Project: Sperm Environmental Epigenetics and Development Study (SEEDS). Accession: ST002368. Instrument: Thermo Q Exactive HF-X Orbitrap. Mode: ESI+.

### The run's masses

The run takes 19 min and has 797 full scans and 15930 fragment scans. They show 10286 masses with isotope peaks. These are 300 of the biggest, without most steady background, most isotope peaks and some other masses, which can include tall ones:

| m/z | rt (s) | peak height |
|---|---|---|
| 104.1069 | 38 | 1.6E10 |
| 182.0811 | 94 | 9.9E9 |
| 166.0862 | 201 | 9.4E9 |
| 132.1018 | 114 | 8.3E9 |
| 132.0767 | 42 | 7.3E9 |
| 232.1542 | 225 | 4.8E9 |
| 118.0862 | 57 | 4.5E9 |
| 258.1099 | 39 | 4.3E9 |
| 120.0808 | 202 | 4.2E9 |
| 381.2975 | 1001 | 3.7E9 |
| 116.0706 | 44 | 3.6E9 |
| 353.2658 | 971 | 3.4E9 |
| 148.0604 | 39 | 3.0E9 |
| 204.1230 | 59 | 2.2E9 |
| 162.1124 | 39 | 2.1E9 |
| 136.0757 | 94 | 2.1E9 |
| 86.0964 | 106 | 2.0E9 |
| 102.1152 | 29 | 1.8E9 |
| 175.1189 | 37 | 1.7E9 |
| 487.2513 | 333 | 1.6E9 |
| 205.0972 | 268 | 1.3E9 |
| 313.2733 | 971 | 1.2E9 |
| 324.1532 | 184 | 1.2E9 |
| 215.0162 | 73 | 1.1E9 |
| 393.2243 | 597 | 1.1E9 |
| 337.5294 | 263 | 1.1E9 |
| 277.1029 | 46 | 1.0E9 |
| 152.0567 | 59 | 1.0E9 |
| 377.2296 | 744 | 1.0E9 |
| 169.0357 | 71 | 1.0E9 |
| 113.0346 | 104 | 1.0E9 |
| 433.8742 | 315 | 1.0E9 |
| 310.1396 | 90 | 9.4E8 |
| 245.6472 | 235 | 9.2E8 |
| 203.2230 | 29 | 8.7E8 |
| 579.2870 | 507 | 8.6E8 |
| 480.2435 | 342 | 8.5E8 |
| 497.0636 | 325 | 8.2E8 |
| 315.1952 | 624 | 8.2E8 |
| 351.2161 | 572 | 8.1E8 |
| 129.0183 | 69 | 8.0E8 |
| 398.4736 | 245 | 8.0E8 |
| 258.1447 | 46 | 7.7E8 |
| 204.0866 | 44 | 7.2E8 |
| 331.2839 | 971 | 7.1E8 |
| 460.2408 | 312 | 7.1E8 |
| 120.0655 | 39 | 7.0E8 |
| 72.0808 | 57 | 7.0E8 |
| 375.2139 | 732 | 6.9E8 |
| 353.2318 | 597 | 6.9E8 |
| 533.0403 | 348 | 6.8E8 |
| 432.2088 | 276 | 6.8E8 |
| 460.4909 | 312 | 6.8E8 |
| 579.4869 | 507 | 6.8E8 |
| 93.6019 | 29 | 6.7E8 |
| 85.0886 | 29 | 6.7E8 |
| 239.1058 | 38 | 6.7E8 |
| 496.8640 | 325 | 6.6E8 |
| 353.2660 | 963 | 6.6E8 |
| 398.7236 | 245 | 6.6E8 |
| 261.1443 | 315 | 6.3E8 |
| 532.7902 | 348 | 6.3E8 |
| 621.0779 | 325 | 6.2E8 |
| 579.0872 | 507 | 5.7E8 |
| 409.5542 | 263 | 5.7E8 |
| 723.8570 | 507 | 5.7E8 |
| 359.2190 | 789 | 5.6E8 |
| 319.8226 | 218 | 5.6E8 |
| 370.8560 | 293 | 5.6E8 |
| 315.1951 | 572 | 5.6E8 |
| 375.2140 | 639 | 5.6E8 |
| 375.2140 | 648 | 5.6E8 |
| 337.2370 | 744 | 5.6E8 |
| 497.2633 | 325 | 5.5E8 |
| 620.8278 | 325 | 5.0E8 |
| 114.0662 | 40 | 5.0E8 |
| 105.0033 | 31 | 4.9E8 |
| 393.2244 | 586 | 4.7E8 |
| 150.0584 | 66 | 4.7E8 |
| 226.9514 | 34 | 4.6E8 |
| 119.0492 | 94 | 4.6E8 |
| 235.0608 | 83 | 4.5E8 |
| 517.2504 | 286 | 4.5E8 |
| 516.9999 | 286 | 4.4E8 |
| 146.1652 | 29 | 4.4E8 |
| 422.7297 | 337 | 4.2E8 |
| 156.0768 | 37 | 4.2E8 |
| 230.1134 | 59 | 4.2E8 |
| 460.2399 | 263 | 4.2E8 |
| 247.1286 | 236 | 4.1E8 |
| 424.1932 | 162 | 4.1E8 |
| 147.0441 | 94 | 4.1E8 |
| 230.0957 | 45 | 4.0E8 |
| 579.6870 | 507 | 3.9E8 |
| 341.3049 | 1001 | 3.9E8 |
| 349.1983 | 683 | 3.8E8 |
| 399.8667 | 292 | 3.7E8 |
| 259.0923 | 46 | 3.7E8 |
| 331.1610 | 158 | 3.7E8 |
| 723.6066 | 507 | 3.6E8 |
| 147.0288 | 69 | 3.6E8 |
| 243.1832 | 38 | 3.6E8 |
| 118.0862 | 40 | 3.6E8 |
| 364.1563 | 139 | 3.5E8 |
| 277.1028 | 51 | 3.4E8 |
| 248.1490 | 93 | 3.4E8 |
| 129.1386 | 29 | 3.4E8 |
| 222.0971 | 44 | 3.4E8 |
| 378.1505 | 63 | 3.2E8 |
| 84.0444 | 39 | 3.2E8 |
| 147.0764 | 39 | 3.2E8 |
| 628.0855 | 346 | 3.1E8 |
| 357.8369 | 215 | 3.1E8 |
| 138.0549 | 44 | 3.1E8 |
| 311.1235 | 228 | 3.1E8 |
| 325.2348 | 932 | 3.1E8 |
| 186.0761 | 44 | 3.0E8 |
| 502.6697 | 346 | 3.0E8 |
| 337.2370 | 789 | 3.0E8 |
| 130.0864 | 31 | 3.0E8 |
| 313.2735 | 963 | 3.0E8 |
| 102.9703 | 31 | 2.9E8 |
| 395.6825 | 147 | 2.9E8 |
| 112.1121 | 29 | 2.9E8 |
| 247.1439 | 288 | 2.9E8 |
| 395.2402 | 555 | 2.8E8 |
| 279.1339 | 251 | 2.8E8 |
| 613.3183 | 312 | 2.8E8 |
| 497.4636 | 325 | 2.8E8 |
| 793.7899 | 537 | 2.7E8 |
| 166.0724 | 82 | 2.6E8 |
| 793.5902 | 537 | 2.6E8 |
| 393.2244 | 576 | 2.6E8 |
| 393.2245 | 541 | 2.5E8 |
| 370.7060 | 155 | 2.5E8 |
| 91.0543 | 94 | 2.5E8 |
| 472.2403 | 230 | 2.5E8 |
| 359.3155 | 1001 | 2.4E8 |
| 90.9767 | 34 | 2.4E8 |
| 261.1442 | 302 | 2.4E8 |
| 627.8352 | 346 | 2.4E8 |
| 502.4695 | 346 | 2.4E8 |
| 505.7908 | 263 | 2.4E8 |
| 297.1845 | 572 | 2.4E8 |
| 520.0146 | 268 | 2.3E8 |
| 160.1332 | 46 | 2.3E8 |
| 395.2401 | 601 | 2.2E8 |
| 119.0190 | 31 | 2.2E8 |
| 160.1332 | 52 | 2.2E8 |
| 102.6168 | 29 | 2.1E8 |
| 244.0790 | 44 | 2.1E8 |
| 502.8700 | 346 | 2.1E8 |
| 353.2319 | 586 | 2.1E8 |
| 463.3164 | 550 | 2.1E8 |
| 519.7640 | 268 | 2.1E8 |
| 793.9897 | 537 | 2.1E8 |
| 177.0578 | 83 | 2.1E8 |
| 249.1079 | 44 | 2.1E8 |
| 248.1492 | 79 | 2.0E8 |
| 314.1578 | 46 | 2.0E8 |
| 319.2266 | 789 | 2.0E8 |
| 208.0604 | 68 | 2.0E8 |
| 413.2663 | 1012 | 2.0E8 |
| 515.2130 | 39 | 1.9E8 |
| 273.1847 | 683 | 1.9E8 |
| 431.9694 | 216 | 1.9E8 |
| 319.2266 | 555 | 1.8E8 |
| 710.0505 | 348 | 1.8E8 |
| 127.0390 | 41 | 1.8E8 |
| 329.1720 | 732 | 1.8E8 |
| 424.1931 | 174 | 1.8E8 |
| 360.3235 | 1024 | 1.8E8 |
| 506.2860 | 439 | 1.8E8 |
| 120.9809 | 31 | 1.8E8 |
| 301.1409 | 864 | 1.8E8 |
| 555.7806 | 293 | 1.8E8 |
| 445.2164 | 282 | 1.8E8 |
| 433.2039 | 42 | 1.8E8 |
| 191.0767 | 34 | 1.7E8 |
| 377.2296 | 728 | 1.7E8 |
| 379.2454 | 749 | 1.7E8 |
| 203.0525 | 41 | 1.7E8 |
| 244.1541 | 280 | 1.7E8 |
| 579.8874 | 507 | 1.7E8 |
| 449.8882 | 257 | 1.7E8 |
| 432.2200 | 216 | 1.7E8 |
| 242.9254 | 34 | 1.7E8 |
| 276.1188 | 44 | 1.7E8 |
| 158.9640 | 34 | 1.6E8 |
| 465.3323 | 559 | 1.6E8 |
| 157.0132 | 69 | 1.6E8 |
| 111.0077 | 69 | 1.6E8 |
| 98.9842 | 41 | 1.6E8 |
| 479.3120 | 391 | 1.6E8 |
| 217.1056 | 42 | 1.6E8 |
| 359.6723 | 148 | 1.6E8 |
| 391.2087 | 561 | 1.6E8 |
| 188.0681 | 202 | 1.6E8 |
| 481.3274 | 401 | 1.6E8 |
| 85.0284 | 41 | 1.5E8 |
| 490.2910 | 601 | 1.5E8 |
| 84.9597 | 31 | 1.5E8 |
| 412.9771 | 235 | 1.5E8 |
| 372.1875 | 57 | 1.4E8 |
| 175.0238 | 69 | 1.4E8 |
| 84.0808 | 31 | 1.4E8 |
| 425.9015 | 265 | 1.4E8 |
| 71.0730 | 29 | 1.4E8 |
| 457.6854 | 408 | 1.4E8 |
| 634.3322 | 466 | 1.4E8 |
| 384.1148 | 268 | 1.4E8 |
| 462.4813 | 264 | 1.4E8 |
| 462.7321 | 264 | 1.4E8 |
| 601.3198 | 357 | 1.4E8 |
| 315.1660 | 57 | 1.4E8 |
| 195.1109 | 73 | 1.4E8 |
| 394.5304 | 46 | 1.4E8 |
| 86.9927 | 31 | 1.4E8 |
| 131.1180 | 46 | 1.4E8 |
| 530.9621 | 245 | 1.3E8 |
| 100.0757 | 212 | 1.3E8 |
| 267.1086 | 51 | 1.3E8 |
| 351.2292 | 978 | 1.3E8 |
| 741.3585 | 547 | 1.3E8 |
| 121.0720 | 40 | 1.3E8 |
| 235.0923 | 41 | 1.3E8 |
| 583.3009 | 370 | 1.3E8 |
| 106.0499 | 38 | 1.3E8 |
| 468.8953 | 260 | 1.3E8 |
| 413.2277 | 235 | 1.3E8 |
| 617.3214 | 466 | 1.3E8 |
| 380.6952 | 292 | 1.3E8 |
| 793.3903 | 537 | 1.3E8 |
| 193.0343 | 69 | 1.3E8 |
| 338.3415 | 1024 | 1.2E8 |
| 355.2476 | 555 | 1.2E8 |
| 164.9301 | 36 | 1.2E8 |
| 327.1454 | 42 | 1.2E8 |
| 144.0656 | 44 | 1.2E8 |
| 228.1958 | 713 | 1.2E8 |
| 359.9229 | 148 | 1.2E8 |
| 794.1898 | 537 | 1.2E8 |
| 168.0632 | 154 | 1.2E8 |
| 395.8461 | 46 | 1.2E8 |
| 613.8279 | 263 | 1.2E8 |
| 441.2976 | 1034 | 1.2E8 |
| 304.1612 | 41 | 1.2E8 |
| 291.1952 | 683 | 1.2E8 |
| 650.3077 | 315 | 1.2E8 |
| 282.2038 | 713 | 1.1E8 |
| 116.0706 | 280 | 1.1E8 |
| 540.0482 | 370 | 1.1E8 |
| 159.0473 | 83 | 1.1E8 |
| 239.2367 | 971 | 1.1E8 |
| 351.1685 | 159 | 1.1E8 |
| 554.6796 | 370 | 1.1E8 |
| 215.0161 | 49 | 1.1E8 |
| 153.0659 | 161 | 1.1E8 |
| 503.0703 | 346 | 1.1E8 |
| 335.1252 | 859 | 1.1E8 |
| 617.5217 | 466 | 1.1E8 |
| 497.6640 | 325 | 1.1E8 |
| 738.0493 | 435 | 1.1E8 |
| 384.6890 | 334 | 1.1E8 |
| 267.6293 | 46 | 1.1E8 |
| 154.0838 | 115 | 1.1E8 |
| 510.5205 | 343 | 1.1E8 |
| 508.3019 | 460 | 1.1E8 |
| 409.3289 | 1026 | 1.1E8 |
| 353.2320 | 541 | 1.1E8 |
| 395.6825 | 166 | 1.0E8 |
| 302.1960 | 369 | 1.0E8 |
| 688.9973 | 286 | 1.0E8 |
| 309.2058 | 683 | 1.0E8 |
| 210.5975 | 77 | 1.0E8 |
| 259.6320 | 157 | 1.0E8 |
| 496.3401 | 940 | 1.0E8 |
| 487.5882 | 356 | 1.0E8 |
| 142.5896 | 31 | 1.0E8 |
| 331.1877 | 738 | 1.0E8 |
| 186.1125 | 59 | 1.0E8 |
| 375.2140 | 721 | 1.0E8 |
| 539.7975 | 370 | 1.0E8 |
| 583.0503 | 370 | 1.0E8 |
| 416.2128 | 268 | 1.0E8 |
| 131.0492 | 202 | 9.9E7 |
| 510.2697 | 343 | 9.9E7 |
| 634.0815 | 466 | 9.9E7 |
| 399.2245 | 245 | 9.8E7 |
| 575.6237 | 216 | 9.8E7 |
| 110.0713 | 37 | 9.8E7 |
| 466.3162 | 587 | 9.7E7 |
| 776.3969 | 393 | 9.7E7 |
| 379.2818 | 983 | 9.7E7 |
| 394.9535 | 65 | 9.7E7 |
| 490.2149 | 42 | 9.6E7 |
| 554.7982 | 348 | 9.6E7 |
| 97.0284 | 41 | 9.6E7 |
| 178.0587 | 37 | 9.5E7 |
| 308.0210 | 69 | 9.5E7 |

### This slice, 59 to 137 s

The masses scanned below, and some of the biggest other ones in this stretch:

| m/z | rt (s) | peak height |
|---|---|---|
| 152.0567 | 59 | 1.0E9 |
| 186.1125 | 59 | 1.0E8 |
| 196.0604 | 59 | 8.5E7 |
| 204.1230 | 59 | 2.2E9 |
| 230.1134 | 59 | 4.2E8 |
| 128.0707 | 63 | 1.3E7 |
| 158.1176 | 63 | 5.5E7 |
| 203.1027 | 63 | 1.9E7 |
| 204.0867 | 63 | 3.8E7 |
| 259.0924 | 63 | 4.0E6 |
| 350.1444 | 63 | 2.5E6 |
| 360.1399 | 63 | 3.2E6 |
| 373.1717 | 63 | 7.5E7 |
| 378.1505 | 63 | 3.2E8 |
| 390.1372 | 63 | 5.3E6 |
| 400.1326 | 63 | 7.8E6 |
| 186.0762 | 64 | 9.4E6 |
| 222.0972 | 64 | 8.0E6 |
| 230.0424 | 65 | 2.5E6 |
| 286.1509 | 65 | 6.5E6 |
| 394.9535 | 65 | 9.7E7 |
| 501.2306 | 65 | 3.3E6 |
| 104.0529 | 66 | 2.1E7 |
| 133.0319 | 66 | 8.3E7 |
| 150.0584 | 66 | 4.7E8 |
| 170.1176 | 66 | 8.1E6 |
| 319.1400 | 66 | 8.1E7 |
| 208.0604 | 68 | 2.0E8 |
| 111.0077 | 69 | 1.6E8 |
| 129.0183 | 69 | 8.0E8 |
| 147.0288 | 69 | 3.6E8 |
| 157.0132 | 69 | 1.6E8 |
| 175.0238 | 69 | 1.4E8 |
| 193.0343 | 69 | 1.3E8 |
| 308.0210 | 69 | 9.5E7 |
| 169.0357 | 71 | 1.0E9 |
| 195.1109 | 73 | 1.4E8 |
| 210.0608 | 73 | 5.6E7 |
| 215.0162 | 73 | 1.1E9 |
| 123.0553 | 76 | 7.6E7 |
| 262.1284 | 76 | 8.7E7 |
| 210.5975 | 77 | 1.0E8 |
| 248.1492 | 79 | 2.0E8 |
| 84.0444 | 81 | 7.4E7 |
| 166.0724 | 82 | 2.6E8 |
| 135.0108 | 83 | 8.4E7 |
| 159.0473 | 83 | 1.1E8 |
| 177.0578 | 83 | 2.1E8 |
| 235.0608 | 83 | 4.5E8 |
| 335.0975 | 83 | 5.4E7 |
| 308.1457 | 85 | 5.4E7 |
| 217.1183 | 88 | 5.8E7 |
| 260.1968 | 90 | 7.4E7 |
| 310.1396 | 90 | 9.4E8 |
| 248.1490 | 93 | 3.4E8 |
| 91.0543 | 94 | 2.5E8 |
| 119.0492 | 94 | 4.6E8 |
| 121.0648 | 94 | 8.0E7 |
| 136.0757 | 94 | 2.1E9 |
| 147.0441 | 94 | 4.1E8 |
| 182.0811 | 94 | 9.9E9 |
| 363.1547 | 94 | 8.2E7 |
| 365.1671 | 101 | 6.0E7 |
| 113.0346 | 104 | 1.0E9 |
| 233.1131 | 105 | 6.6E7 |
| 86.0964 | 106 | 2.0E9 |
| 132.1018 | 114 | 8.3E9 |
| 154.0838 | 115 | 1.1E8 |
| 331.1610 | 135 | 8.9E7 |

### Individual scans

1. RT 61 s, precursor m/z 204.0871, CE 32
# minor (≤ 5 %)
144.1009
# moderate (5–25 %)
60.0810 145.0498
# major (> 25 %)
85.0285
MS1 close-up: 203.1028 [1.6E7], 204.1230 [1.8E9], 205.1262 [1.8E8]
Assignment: Ion formula C8H14NO5+; adduct and structure open. Confidence 0.92.
Peak formulas, by exact mass:
m/z 60.0810 C3H10N+
m/z 85.0285 C4H5O2+
m/z 145.0498 C6H9O4+

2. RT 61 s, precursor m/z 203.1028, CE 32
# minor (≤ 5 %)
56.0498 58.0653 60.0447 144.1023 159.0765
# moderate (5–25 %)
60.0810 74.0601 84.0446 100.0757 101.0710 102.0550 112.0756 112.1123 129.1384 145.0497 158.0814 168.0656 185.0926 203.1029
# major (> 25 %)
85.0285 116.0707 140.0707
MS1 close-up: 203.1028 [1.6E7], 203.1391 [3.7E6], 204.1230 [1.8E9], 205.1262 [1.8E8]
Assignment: Ion formula C8H15N2O4+; adduct and structure open. Confidence 0.90.
Peak formulas, by exact mass:
m/z 56.0498 C3H6N+
m/z 58.0653 C3H8N+
m/z 60.0447 C2H6NO+
m/z 60.0810 C3H10N+
m/z 74.0601 C3H8NO+
m/z 84.0446 C4H6NO+
m/z 85.0285 C4H5O2+
m/z 100.0757 C5H10NO+
m/z 101.0710 C4H9N2O+
m/z 102.0550 C4H8NO2+
m/z 112.0756 C6H10NO+
m/z 112.1123 C7H14N+
m/z 116.0707 C5H10NO2+
m/z 140.0707 C7H10NO2+
m/z 144.1023 C7H14NO2+
m/z 145.0497 C6H9O4+
m/z 158.0814 C7H12NO3+
m/z 168.0656 C8H10NO3+
m/z 185.0926 C8H13N2O3+
m/z 203.1029 C8H15N2O4+ (precursor)

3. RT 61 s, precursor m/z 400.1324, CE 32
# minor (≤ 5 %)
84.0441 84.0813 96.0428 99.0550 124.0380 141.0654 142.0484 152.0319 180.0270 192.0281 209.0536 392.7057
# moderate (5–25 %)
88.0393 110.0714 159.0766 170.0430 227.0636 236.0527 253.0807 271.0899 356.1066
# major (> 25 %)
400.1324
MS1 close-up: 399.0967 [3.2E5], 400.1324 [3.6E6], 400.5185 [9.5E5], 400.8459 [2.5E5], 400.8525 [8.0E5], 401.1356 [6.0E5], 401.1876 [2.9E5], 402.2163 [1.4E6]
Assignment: Likely formula C14H23N3O9 ([M+Na]+, ion C14H23N3NaO9+). Confidence 1.00.
Candidates for C14H23N3O9 [M+Na]+, with the chance of each:
Thr-Glu-Glu, CC(O)C(N)C(=O)NC(CCC(=O)O)C(=O)NC(CCC(=O)O)C(=O)O, p=44%
none of these, p=56%
Peak formulas, by exact mass:
m/z 84.0441 C4H6NO+
m/z 84.0813 C5H10N+
m/z 88.0393 C3H6NO2+
m/z 96.0428 C3H7NNaO+
m/z 99.0550 C4H7N2O+
m/z 110.0714 C5H8N3+
m/z 141.0654 C6H9N2O2+
m/z 142.0484 C4H9NNaO3+
m/z 152.0319 C5H7NNaO3+
m/z 159.0766 C6H11N2O3+
m/z 170.0430 C5H9NNaO4+
m/z 180.0270 C6H7NNaO4+
m/z 209.0536 C7H10N2NaO4+
m/z 227.0636 C7H12N2NaO5+
m/z 236.0527 C9H11NNaO5+
m/z 271.0899 C9H16N2NaO6+
m/z 356.1066 C12H19N3NaO8+
m/z 400.1324 C14H23N3NaO9+ (precursor)

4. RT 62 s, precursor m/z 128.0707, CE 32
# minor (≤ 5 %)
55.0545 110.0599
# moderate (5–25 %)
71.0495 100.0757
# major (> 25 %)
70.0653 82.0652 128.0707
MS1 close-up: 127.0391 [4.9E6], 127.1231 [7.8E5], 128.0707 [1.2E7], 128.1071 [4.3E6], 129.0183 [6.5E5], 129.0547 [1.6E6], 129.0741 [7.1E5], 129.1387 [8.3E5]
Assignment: Ion formula C6H10NO2+; adduct and structure open. Confidence 0.99.
Peak formulas, by exact mass:
m/z 55.0545 C4H7+
m/z 70.0653 C4H8N+
m/z 71.0495 C4H7O+
m/z 82.0652 C5H8N+
m/z 100.0757 C5H10NO+
m/z 110.0599 C6H8NO+
m/z 128.0707 C6H10NO2+ (precursor)

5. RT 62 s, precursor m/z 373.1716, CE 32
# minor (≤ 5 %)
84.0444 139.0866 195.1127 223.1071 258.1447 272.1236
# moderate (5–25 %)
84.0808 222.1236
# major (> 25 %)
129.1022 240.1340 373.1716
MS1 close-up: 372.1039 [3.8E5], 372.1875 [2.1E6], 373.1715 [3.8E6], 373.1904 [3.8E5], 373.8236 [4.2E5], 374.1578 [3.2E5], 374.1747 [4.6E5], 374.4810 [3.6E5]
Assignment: Ion formula C15H25N4O7+; adduct and structure open. Confidence 1.00.
Candidates, with the chance of each:
Glu-Lys-Asp, NCCCCC(NC(=O)C(N)CCC(=O)O)C(=O)NC(CC(=O)O)C(=O)O as [M+H-H2O]+, p=18%
NCCCCC(NC(=O)C1CCC(=O)N1)C(=O)NC(CC(=O)O)C(=O)O as [M+H]+ (in silico), p=5%
none of these, p=77%
Peak formulas, by exact mass:
m/z 84.0444 C4H6NO+
m/z 84.0808 C5H10N+
m/z 129.1022 C6H13N2O+
m/z 139.0866 C7H11N2O+
m/z 222.1236 C11H16N3O2+
m/z 240.1340 C11H18N3O3+
m/z 373.1716 C15H25N4O7+ (precursor)

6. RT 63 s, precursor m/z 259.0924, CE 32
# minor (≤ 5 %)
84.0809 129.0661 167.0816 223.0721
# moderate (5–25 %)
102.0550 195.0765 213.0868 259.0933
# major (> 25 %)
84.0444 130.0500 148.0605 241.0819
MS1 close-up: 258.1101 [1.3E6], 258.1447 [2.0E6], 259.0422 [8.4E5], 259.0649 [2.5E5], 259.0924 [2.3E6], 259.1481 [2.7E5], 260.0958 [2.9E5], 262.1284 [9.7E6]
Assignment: Ion formula C10H15N2O6+; adduct and structure open. Confidence 1.00. Class: Carboxylic acids and derivatives.
Peak formulas, by exact mass:
m/z 84.0444 C4H6NO+
m/z 102.0550 C4H8NO2+
m/z 130.0500 C5H8NO3+
m/z 148.0605 C5H10NO4+
m/z 167.0816 C8H11N2O2+
m/z 195.0765 C9H11N2O3+
m/z 213.0868 C9H13N2O4+
m/z 241.0819 C10H13N2O5+
m/z 259.0933 C10H15N2O6+ (precursor)

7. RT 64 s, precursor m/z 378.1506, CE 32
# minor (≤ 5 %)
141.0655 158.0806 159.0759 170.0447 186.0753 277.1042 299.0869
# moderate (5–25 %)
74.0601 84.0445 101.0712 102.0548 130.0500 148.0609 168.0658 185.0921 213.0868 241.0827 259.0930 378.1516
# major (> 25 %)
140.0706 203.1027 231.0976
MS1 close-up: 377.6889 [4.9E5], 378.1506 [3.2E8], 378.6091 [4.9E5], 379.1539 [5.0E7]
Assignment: Comes out with scan 3, and the two masses fit one molecule, C14H23N3O9, as [M+Na]+ there and [M+H]+ here. Tentatively Thr-Glu-Glu, CC(O)C(N)C(=O)NC(CCC(=O)O)C(=O)NC(CCC(=O)O)C(=O)O or a related isomer (C14H23N3O9, [M+H]+). Confidence 0.52.
Candidates for C14H23N3O9 [M+H]+, with the chance of each:
Thr-Glu-Glu, CC(O)C(N)C(=O)NC(CCC(=O)O)C(=O)NC(CCC(=O)O)C(=O)O, p=35%
none of these, p=65%
Peak formulas, by exact mass:
m/z 74.0601 C3H8NO+
m/z 84.0445 C4H6NO+
m/z 101.0712 C4H9N2O+
m/z 102.0548 C4H8NO2+
m/z 130.0500 C5H8NO3+
m/z 140.0706 C7H10NO2+
m/z 141.0655 C6H9N2O2+
m/z 148.0609 C5H10NO4+
m/z 158.0806 C7H12NO3+
m/z 159.0759 C6H11N2O3+
m/z 168.0658 C8H10NO3+
m/z 185.0921 C8H13N2O3+
m/z 203.1027 C8H15N2O4+
m/z 213.0868 C9H13N2O4+
m/z 231.0976 C9H15N2O5+
m/z 241.0827 C10H13N2O5+
m/z 259.0930 C10H15N2O6+
m/z 277.1042 C10H17N2O7+
m/z 378.1516 C14H24N3O9+ (precursor)

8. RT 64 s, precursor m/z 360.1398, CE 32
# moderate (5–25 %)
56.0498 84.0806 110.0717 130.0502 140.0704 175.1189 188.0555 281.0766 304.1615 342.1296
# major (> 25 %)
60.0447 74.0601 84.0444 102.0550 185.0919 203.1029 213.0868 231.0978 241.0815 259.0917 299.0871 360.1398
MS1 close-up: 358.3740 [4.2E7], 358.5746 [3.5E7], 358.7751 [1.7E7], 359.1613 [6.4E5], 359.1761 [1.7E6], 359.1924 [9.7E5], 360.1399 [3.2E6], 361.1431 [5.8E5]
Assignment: Appears at about the same time as scan 7, and the two masses fit one molecule, C14H23N3O9, as [M+H]+ there and [M+H-H2O]+ here. That would make the ion C14H22N3O8+.
Peak formulas, by exact mass:
m/z 56.0498 C3H6N+
m/z 60.0447 C2H6NO+
m/z 74.0601 C3H8NO+
m/z 84.0444 C4H6NO+
m/z 84.0806 C5H10N+
m/z 102.0550 C4H8NO2+
m/z 110.0717 C5H8N3+
m/z 130.0502 C5H8NO3+
m/z 140.0704 C7H10NO2+
m/z 185.0919 C8H13N2O3+
m/z 188.0555 C7H10NO5+
m/z 203.1029 C8H15N2O4+
m/z 213.0868 C9H13N2O4+
m/z 231.0978 C9H15N2O5+
m/z 241.0815 C10H13N2O5+
m/z 259.0917 C10H15N2O6+
m/z 281.0766 C12H13N2O6+
m/z 299.0871 C12H15N2O7+
m/z 342.1296 C14H20N3O7+
m/z 360.1398 C14H22N3O8+ (precursor)

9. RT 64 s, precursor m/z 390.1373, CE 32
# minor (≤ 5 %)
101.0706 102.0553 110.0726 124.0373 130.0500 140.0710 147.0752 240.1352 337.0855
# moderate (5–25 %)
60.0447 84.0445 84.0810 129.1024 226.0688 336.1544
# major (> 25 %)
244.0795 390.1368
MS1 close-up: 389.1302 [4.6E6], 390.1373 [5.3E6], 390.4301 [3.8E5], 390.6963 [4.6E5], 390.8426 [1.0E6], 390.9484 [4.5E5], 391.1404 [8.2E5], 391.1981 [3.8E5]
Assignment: Likely formula C14H25NO10 ([M+Na]+, ion C14H25NNaO10+). Confidence 0.96. Class: Organooxygen compounds.
Candidates for C14H25NO10 [M+Na]+, with the chance of each:
CC(=O)NC1C(O)OC(CO)C(O)C1OC1OC(C)C(O)C(O)C1O, p=24%
CC(=O)NC1C(OC2OC(C)C(O)C(O)C2O)OC(CO)C(O)C1O, p=11%
alpha-Fucp-(1->4)-GlcpNAc, CC(=O)NC1C(O)OC(CO)C(OC2OC(C)C(O)C(O)C2O)C1O, p=3%
none of these, p=62%
Peak formulas, by exact mass:
m/z 60.0447 C2H6NO+
m/z 84.0445 C4H6NO+
m/z 84.0810 C5H10N+
m/z 102.0553 C4H8NO2+
m/z 130.0500 C5H8NO3+
m/z 226.0688 C8H13NNaO5+
m/z 244.0795 C8H15NNaO6+
m/z 390.1368 C14H25NNaO10+ (precursor)

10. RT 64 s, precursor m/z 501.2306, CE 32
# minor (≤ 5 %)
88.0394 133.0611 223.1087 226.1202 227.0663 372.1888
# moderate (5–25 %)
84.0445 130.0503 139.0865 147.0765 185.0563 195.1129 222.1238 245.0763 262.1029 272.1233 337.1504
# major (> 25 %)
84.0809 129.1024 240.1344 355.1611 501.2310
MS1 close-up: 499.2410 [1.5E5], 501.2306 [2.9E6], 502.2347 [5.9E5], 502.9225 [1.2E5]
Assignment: Ion formula probably C20H33N6O9+. Confidence 0.81.
Peak formulas, by exact mass:
m/z 84.0445 C4H6NO+
m/z 84.0809 C5H10N+
m/z 88.0394 C3H6NO2+
m/z 129.1024 C6H13N2O+
m/z 130.0503 C5H8NO3+
m/z 133.0611 C4H9N2O3+
m/z 139.0865 C7H11N2O+
m/z 147.0765 C5H11N2O3+
m/z 195.1129 C10H15N2O2+
m/z 222.1238 C11H16N3O2+
m/z 223.1087 C11H15N2O3+
m/z 227.0663 C9H11N2O5+
m/z 240.1344 C11H18N3O3+
m/z 245.0763 C9H13N2O6+
m/z 262.1029 C9H16N3O6+
m/z 355.1611 C15H23N4O6+
m/z 372.1888 C15H26N5O6+
m/z 501.2310 C20H33N6O9+ (precursor)

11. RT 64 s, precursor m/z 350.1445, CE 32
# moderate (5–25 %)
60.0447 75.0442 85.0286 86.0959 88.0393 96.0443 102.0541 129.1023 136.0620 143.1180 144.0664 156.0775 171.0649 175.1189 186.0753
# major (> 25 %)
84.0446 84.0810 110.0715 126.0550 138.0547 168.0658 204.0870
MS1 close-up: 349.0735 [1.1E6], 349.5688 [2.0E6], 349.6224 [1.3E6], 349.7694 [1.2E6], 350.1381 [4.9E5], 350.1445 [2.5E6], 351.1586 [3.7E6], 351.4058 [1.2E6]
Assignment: Ion formula C14H24NO9+; adduct and structure open. Another ion of the same compound would help confirm this. Confidence 0.98.
Peak formulas, by exact mass:
m/z 60.0447 C2H6NO+
m/z 75.0442 C3H7O2+
m/z 84.0446 C4H6NO+
m/z 84.0810 C5H10N+
m/z 85.0286 C4H5O2+
m/z 86.0959 C5H12N+
m/z 88.0393 C3H6NO2+
m/z 96.0443 C5H6NO+
m/z 102.0541 C4H8NO2+
m/z 126.0550 C6H8NO2+
m/z 138.0547 C7H8NO2+
m/z 144.0664 C6H10NO3+
m/z 168.0658 C8H10NO3+
m/z 171.0649 C8H11O4+
m/z 186.0753 C8H12NO4+
m/z 204.0870 C8H14NO5+

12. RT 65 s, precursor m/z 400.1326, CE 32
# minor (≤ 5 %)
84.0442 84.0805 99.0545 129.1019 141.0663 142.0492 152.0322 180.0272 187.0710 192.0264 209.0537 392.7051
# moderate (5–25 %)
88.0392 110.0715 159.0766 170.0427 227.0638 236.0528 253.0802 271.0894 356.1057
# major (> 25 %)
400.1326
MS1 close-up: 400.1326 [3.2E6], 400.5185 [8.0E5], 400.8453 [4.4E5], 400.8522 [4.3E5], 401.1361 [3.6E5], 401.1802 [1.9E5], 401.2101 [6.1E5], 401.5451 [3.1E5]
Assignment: Appears at about the same time as scan 7, and the two masses fit one molecule, C14H23N3O9, as [M+H]+ there and [M+Na]+ here. That would make the ion C14H23N3NaO9+.
Candidates for C14H23N3O9 [M+Na]+, with the chance of each:
Thr-Glu-Glu, CC(O)C(N)C(=O)NC(CCC(=O)O)C(=O)NC(CCC(=O)O)C(=O)O, p=44%
none of these, p=56%
Peak formulas, by exact mass:
m/z 84.0442 C4H6NO+
m/z 84.0805 C5H10N+
m/z 88.0392 C3H6NO2+
m/z 99.0545 C4H7N2O+
m/z 110.0715 C5H8N3+
m/z 129.1019 C6H13N2O+
m/z 141.0663 C6H9N2O2+
m/z 142.0492 C6H8NO3+
m/z 152.0322 C5H7NNaO3+
m/z 159.0766 C6H11N2O3+
m/z 170.0427 C5H9NNaO4+
m/z 180.0272 C6H7NNaO4+
m/z 187.0710 C7H11N2O4+
m/z 192.0264 C7H7NNaO4+
m/z 209.0537 C7H10N2NaO4+
m/z 227.0638 C7H12N2NaO5+
m/z 236.0528 C9H11NNaO5+
m/z 253.0802 C9H14N2NaO5+
m/z 271.0894 C9H16N2NaO6+
m/z 356.1057 C12H19N3NaO8+
m/z 400.1326 C14H23N3NaO9+ (precursor)

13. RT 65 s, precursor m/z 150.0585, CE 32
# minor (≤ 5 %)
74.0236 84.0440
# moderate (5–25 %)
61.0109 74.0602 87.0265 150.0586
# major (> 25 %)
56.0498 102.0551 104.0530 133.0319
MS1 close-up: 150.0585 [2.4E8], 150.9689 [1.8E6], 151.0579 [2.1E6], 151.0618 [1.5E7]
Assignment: Neutral formula C5H11NO2S ([M+H]+); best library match Methionine, SMILES CSCCC(N)C(=O)O.
Peak formulas, by exact mass:
m/z 56.0498 C3H6N+
m/z 61.0109 C2H5S+
m/z 74.0236 C2H4NO2+
m/z 74.0602 C3H8NO+
m/z 84.0440 C4H6NO+
m/z 87.0265 C4H7S+
m/z 102.0551 C4H8NO2+
m/z 104.0530 C4H10NS+
m/z 133.0319 C5H9O2S+
m/z 150.0586 C5H12NO2S+ (precursor)

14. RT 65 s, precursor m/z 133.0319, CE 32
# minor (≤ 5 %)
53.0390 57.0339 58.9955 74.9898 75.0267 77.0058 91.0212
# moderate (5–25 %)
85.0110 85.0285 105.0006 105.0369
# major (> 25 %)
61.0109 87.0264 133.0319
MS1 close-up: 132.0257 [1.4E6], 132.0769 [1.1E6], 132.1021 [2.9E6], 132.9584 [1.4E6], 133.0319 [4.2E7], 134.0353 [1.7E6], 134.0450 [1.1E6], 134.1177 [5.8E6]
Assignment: Elutes with scan 13, and the two masses fit one molecule, C5H11NO2S, as [M+H]+ there and [M+H-NH3]+ here. So this ion is probably C5H9O2S+.
Peak formulas, by exact mass:
m/z 61.0109 C2H5S+
m/z 75.0267 C3H7S+
m/z 85.0110 C4H5S+
m/z 85.0285 C4H5O2+
m/z 87.0264 C4H7S+
m/z 105.0006 C3H5O2S+
m/z 105.0369 C4H9OS+
m/z 133.0319 C5H9O2S+ (precursor)

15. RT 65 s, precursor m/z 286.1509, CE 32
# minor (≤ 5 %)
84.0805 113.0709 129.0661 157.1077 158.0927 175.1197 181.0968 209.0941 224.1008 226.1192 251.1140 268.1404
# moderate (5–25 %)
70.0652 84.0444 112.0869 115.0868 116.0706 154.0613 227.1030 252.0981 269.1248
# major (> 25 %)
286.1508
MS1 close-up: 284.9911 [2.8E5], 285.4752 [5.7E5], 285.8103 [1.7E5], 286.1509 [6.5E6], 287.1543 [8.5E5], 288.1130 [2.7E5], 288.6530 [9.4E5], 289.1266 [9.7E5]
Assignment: Ion formula C11H20N5O4+; adduct and structure open. Confidence 0.99.
Peak formulas, by exact mass:
m/z 70.0652 C4H8N+
m/z 84.0444 C4H6NO+
m/z 84.0805 C5H10N+
m/z 112.0869 C5H10N3+
m/z 113.0709 C5H9N2O+
m/z 115.0868 C5H11N2O+
m/z 116.0706 C5H10NO2+
m/z 129.0661 C5H9N2O2+
m/z 154.0613 C6H8N3O2+
m/z 157.1077 C6H13N4O+
m/z 158.0927 C6H12N3O2+
m/z 175.1197 C6H15N4O2+
m/z 181.0968 C9H13N2O2+
m/z 226.1192 C10H16N3O3+
m/z 227.1030 C10H15N2O4+
m/z 251.1140 C11H15N4O3+
m/z 268.1404 C11H18N5O3+
m/z 269.1248 C11H17N4O4+
m/z 286.1508 C11H20N5O4+ (precursor)

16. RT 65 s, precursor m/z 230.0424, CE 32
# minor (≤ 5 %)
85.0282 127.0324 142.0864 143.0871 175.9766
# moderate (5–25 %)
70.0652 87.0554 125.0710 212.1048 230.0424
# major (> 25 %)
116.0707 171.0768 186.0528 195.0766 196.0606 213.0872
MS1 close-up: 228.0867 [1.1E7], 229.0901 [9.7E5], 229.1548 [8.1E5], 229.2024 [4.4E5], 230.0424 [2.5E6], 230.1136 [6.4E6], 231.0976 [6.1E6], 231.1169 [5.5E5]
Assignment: Ion formula C10H9NNaO4+; adduct and structure open. Another ion of the same compound would help confirm this. Some main peaks are unassigned, so the spectrum may be mixed. The spectrum may be mixed.

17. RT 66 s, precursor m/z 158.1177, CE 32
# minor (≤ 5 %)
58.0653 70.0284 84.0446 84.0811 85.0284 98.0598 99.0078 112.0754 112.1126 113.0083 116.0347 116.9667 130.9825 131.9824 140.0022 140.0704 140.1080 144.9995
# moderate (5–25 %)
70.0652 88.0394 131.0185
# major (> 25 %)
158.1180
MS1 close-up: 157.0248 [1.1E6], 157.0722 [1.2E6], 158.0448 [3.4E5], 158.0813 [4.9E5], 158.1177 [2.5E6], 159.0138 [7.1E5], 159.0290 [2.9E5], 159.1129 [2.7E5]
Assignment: Ion formula C8H16NO2+; adduct and structure open. Confidence 0.98.
Peak formulas, by exact mass:
m/z 58.0653 C3H8N+
m/z 70.0284 C3H4NO+
m/z 70.0652 C4H8N+
m/z 84.0446 C4H6NO+
m/z 84.0811 C5H10N+
m/z 85.0284 C4H5O2+
m/z 88.0394 C3H6NO2+
m/z 98.0598 C5H8NO+
m/z 112.0754 C6H10NO+
m/z 112.1126 C7H14N+
m/z 140.1080 C8H14NO+
m/z 158.1180 C8H16NO2+ (precursor)

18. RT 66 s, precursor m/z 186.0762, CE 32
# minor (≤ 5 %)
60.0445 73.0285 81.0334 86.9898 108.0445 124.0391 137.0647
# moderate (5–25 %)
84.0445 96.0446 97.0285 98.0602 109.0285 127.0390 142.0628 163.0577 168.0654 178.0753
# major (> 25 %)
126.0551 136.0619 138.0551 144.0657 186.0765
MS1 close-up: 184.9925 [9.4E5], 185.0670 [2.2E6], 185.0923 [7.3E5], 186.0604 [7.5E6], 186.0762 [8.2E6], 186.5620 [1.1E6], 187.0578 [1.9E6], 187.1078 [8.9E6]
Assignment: Ion formula C8H12NO4+; adduct and structure open. Confidence 1.00.
Peak formulas, by exact mass:
m/z 73.0285 C3H5O2+
m/z 84.0445 C4H6NO+
m/z 96.0446 C5H6NO+
m/z 97.0285 C5H5O2+
m/z 98.0602 C5H8NO+
m/z 109.0285 C6H5O2+
m/z 126.0551 C6H8NO2+
m/z 127.0390 C6H7O3+
m/z 138.0551 C7H8NO2+
m/z 144.0657 C6H10NO3+
m/z 168.0654 C8H10NO3+
m/z 186.0765 C8H12NO4+ (precursor)

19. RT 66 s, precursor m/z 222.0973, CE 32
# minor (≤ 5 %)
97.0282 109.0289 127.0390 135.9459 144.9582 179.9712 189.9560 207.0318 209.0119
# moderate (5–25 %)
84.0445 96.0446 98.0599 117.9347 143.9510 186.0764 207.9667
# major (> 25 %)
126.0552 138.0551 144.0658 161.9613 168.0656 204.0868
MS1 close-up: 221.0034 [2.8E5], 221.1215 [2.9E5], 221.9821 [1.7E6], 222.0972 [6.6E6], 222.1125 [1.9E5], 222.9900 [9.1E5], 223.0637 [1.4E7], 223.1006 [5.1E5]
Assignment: Likely formula C8H15NO6 ([M+H]+, ion C8H16NO6+). Confidence 1.00.
Candidates for C8H15NO6 [M+H]+, with the chance of each:
N-acetylglucosamine, CC(=O)NC1C(O)OC(CO)C(O)C1O, p=10%
N-Acetyl-D-Mannosamine, CC(=O)NC(C=O)C(O)C(O)C(O)CO, p=9%
none of these, p=81%
Peak formulas, by exact mass:
m/z 84.0445 C4H6NO+
m/z 96.0446 C5H6NO+
m/z 98.0599 C5H8NO+
m/z 109.0289 C6H5O2+
m/z 126.0552 C6H8NO2+
m/z 138.0551 C7H8NO2+
m/z 144.0658 C6H10NO3+
m/z 168.0656 C8H10NO3+
m/z 186.0764 C8H12NO4+
m/z 204.0868 C8H14NO5+

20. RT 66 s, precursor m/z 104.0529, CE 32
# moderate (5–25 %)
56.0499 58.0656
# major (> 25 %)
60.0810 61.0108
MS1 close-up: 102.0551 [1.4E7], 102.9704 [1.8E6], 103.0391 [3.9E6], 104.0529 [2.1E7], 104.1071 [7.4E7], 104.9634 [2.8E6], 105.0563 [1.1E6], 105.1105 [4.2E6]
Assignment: Elutes with scan 13, which has this ion among its fragments, so it may be a piece formed before the scan. Without that clue: Ion formula C4H10NS+; adduct and structure open. May be an in-source fragment. Confidence 1.00.
Peak formulas, by exact mass:
m/z 56.0499 C3H6N+
m/z 58.0656 C3H8N+
m/z 60.0810 C3H10N+
m/z 61.0108 C2H5S+

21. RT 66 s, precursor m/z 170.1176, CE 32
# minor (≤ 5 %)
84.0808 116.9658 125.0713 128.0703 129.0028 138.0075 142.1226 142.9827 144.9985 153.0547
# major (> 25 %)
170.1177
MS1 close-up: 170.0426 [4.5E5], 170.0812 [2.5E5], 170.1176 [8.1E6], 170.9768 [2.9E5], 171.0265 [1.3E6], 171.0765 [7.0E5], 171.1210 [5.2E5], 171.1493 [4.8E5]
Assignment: Likely formula C9H15NO2 ([M+H]+, ion C9H16NO2+).

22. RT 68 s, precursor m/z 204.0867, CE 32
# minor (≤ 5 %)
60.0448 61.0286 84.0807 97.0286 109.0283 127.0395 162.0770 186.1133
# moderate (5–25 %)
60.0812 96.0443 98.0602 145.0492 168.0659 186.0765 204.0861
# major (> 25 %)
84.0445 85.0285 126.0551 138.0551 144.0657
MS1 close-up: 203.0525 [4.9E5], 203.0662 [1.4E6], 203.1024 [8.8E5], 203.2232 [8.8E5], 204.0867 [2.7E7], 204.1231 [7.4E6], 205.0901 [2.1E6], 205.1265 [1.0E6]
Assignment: Ion formula C8H14NO5+; adduct and structure open. Confidence 1.00.
Peak formulas, by exact mass:
m/z 60.0812 C3H10N+
m/z 84.0445 C4H6NO+
m/z 85.0285 C4H5O2+
m/z 96.0443 C5H6NO+
m/z 98.0602 C5H8NO+
m/z 126.0551 C6H8NO2+
m/z 138.0551 C7H8NO2+
m/z 144.0657 C6H10NO3+
m/z 145.0492 C6H9O4+
m/z 168.0659 C8H10NO3+
m/z 186.0765 C8H12NO4+
m/z 204.0861 C8H14NO5+ (precursor)

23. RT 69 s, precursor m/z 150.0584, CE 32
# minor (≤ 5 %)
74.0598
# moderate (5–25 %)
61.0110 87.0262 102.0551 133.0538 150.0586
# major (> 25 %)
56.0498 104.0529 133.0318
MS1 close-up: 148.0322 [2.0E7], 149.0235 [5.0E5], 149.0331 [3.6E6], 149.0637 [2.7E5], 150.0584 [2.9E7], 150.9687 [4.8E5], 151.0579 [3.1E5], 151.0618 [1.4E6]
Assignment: Level 2: Methionine | C5H11NO2S | [M+H]+ | CSCCC(N)C(=O)O.
Peak formulas, by exact mass:
m/z 56.0498 C3H6N+
m/z 61.0110 C2H5S+
m/z 74.0598 C3H8NO+
m/z 87.0262 C4H7S+
m/z 102.0551 C4H8NO2+
m/z 104.0529 C4H10NS+
m/z 133.0318 C5H9O2S+
m/z 150.0586 C5H12NO2S+ (precursor)

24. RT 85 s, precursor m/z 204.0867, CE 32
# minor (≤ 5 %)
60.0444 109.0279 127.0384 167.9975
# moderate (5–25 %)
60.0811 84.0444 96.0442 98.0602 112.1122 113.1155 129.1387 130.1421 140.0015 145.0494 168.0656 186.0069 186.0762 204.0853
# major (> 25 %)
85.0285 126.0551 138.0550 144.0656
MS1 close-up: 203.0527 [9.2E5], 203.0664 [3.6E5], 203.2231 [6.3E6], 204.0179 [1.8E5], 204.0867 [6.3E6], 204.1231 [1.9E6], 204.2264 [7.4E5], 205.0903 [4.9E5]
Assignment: Likely N-acetylglucosamine, CC(=O)NC1C(O)OC(CO)C(O)C1O or a close isomer (C8H15NO6, [M+H-H2O]+). Confidence 0.75.
Candidates for C8H15NO6 [M+H-H2O]+, with the chance of each:
N-acetylglucosamine, CC(=O)NC1C(O)OC(CO)C(O)C1O, p=44%
N-Acetyl-D-Mannosamine, CC(=O)NC(C=O)C(O)C(O)C(O)CO, p=5%
none of these, p=51%
Peak formulas, by exact mass:
m/z 60.0444 C2H6NO+
m/z 60.0811 C3H10N+
m/z 84.0444 C4H6NO+
m/z 85.0285 C4H5O2+
m/z 96.0442 C5H6NO+
m/z 98.0602 C5H8NO+
m/z 126.0551 C6H8NO2+
m/z 138.0550 C7H8NO2+
m/z 144.0656 C6H10NO3+
m/z 145.0494 C6H9O4+
m/z 168.0656 C8H10NO3+
m/z 186.0762 C8H12NO4+
m/z 204.0853 C8H14NO5+ (precursor)

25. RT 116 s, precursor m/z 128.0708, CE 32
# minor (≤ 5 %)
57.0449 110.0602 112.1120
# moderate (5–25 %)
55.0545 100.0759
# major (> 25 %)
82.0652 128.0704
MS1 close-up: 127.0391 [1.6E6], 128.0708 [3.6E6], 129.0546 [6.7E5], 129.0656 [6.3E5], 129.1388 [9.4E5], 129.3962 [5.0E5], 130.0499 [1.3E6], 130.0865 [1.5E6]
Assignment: Ion formula C6H10NO2+; adduct and structure open. Confidence 1.00.
Candidates, with the chance of each:
O=C(O)C1=NCCCC1 as [M+H]+, p=26%
Isoguvacine, O=C(O)C1=CCNCC1 as [M+H]+, p=7%
O=C(O)C1CCC(O)CN1 as [M+H-H2O]+, p=4%
4-Methylene-proline, C=C1CNC(C(=O)O)C1 as [M+H]+, p=4%
none of these, p=59%
Peak formulas, by exact mass:
m/z 55.0545 C4H7+
m/z 82.0652 C5H8N+
m/z 100.0759 C5H10NO+
m/z 128.0704 C6H10NO2+ (precursor)

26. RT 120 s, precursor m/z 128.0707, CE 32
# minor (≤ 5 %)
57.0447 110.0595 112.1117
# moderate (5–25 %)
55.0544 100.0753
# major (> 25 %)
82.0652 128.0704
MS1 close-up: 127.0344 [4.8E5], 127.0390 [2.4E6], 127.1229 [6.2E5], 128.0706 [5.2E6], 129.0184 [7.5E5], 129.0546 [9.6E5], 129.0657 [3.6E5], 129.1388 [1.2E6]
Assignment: Ion formula C6H10NO2+; adduct and structure open. Confidence 1.00.
Peak formulas, by exact mass:
m/z 55.0544 C4H7+
m/z 82.0652 C5H8N+
m/z 100.0753 C5H10NO+
m/z 128.0704 C6H10NO2+ (precursor)

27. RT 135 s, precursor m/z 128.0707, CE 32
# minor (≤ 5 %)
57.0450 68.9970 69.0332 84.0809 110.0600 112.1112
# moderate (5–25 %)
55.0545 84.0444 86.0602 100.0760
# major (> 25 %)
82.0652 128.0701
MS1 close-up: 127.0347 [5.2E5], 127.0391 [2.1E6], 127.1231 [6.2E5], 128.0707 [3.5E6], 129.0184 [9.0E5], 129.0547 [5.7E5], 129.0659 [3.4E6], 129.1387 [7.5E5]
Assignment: Ion formula C6H10NO2+; adduct and structure open. Confidence 1.00.
Peak formulas, by exact mass:
m/z 55.0545 C4H7+
m/z 82.0652 C5H8N+
m/z 84.0444 C4H6NO+
m/z 86.0602 C4H8NO+
m/z 100.0760 C5H10NO+
m/z 110.0600 C6H8NO+
m/z 128.0701 C6H10NO2+ (precursor)

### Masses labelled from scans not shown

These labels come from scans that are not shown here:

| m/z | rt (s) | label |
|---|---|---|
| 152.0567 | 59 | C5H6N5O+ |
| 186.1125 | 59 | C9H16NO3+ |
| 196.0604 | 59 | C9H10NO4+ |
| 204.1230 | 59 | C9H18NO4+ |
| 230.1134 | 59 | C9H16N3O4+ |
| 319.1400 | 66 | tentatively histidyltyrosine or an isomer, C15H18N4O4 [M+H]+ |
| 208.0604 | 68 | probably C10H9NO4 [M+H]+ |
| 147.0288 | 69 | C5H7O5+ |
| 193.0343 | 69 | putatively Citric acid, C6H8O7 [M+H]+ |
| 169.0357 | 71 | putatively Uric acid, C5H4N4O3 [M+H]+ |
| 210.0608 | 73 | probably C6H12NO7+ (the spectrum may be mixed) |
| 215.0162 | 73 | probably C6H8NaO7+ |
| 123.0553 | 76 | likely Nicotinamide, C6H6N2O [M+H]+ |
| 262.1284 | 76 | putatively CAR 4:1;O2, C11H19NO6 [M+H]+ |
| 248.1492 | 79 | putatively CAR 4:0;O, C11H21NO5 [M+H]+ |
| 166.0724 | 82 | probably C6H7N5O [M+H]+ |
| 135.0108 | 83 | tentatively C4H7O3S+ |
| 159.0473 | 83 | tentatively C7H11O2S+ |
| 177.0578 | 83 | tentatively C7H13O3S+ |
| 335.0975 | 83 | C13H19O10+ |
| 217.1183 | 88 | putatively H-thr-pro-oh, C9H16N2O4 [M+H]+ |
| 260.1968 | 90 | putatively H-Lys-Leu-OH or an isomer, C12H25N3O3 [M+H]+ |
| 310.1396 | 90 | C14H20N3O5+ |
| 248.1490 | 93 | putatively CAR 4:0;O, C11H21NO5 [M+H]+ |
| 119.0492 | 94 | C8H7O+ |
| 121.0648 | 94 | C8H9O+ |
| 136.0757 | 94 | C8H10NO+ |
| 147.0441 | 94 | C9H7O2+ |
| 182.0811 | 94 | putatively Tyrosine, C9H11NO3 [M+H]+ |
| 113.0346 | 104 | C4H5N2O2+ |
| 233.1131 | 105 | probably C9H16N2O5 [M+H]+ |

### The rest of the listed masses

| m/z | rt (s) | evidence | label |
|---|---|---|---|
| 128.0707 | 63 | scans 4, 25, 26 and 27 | C6H10NO2+ |
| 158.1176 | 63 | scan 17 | C8H16NO2+ |
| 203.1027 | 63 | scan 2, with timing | C8H15N2O4+, probably an in-source fragment of the molecule that gives 378.1505 (tentatively Thr-Glu-Glu or an isomer) |
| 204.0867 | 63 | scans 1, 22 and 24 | likely N-acetylglucosamine or an isomer, C8H15NO6 [M+H-H2O]+ |
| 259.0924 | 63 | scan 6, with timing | C10H15N2O6+, probably an in-source fragment of the molecule that gives 378.1505 (tentatively Thr-Glu-Glu or an isomer) |
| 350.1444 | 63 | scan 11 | probably C14H24NO9+ |
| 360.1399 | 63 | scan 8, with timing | probably [M+H-H2O]+ of the molecule that gives 378.1505 (tentatively Thr-Glu-Glu or an isomer) |
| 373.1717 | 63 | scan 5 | C15H25N4O7+ |
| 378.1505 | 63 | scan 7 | tentatively Thr-Glu-Glu or an isomer, C14H23N3O9 [M+H]+ |
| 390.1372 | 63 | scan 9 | probably C14H25NO10 [M+Na]+ |
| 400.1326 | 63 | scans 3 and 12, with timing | probably [M+Na]+ of the molecule that gives 378.1505 (tentatively Thr-Glu-Glu or an isomer) |
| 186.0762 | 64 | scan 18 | C8H12NO4+ |
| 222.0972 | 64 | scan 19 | probably C8H15NO6 [M+H]+ |
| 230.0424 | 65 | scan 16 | probably C10H9NNaO4+ (the spectrum may be mixed) |
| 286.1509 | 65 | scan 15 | C11H20N5O4+ |
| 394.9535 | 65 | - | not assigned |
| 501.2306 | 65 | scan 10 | tentatively C20H33N6O9+ |
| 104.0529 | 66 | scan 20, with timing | C4H10NS+, probably an in-source fragment of the molecule that gives 150.0584 (putatively Methionine) |
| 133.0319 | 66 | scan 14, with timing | probably [M+H-NH3]+ of the molecule that gives 150.0584 (putatively Methionine) |
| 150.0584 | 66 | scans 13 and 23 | putatively Methionine, C5H11NO2S [M+H]+ |
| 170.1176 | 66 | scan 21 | probably C9H15NO2 [M+H]+ |
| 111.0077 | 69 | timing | probably [M+H-2H2O]+ of the molecule that gives 147.0288 (C5H6O5) |
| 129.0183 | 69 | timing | probably [M+H-H2O]+ of the molecule that gives 147.0288 (C5H6O5) |
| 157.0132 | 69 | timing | probably [M+H-2H2O]+ of the molecule that gives 193.0343 (putatively Citric acid) |
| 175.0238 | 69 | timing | probably [M+H-H2O]+ of the molecule that gives 193.0343 (putatively Citric acid) |
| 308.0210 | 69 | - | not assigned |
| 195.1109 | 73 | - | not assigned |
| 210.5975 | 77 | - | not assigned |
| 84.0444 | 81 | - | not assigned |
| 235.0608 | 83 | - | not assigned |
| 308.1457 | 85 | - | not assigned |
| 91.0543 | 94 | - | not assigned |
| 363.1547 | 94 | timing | probably [2M+H]+ of the molecule that gives 182.0811 (putatively Tyrosine) |
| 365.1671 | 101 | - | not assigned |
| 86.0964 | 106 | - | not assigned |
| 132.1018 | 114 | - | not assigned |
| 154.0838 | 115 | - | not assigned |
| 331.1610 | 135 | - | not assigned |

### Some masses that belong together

- At 63 s, 5 masses probably come from one molecule, tentatively Thr-Glu-Glu or an isomer (C14H23N3O9): 378.1505 [M+H]+, 400.1326 [M+Na]+, 360.1399 [M+H-H2O]+, 203.1027 fragment and 259.0924 fragment.
- At 66 s, 3 masses probably come from one molecule, putatively Methionine (C5H11NO2S): 150.0584 [M+H]+, 133.0319 [M+H-NH3]+ and 104.0529 fragment.
- At 69 s, 3 masses probably come from one molecule, putatively Citric acid (C6H8O7): 193.0343 [M+H]+, 175.0238 [M+H-H2O]+ and 157.0132 [M+H-2H2O]+.
- At 69 s, 3 masses probably come from one molecule, C5H6O5: 147.0288 [M+H]+, 129.0183 [M+H-H2O]+ and 111.0077 [M+H-2H2O]+.
- At 94 s, 2 masses probably come from one molecule, putatively Tyrosine (C9H11NO3): 182.0811 [M+H]+ and 363.1547 [2M+H]+.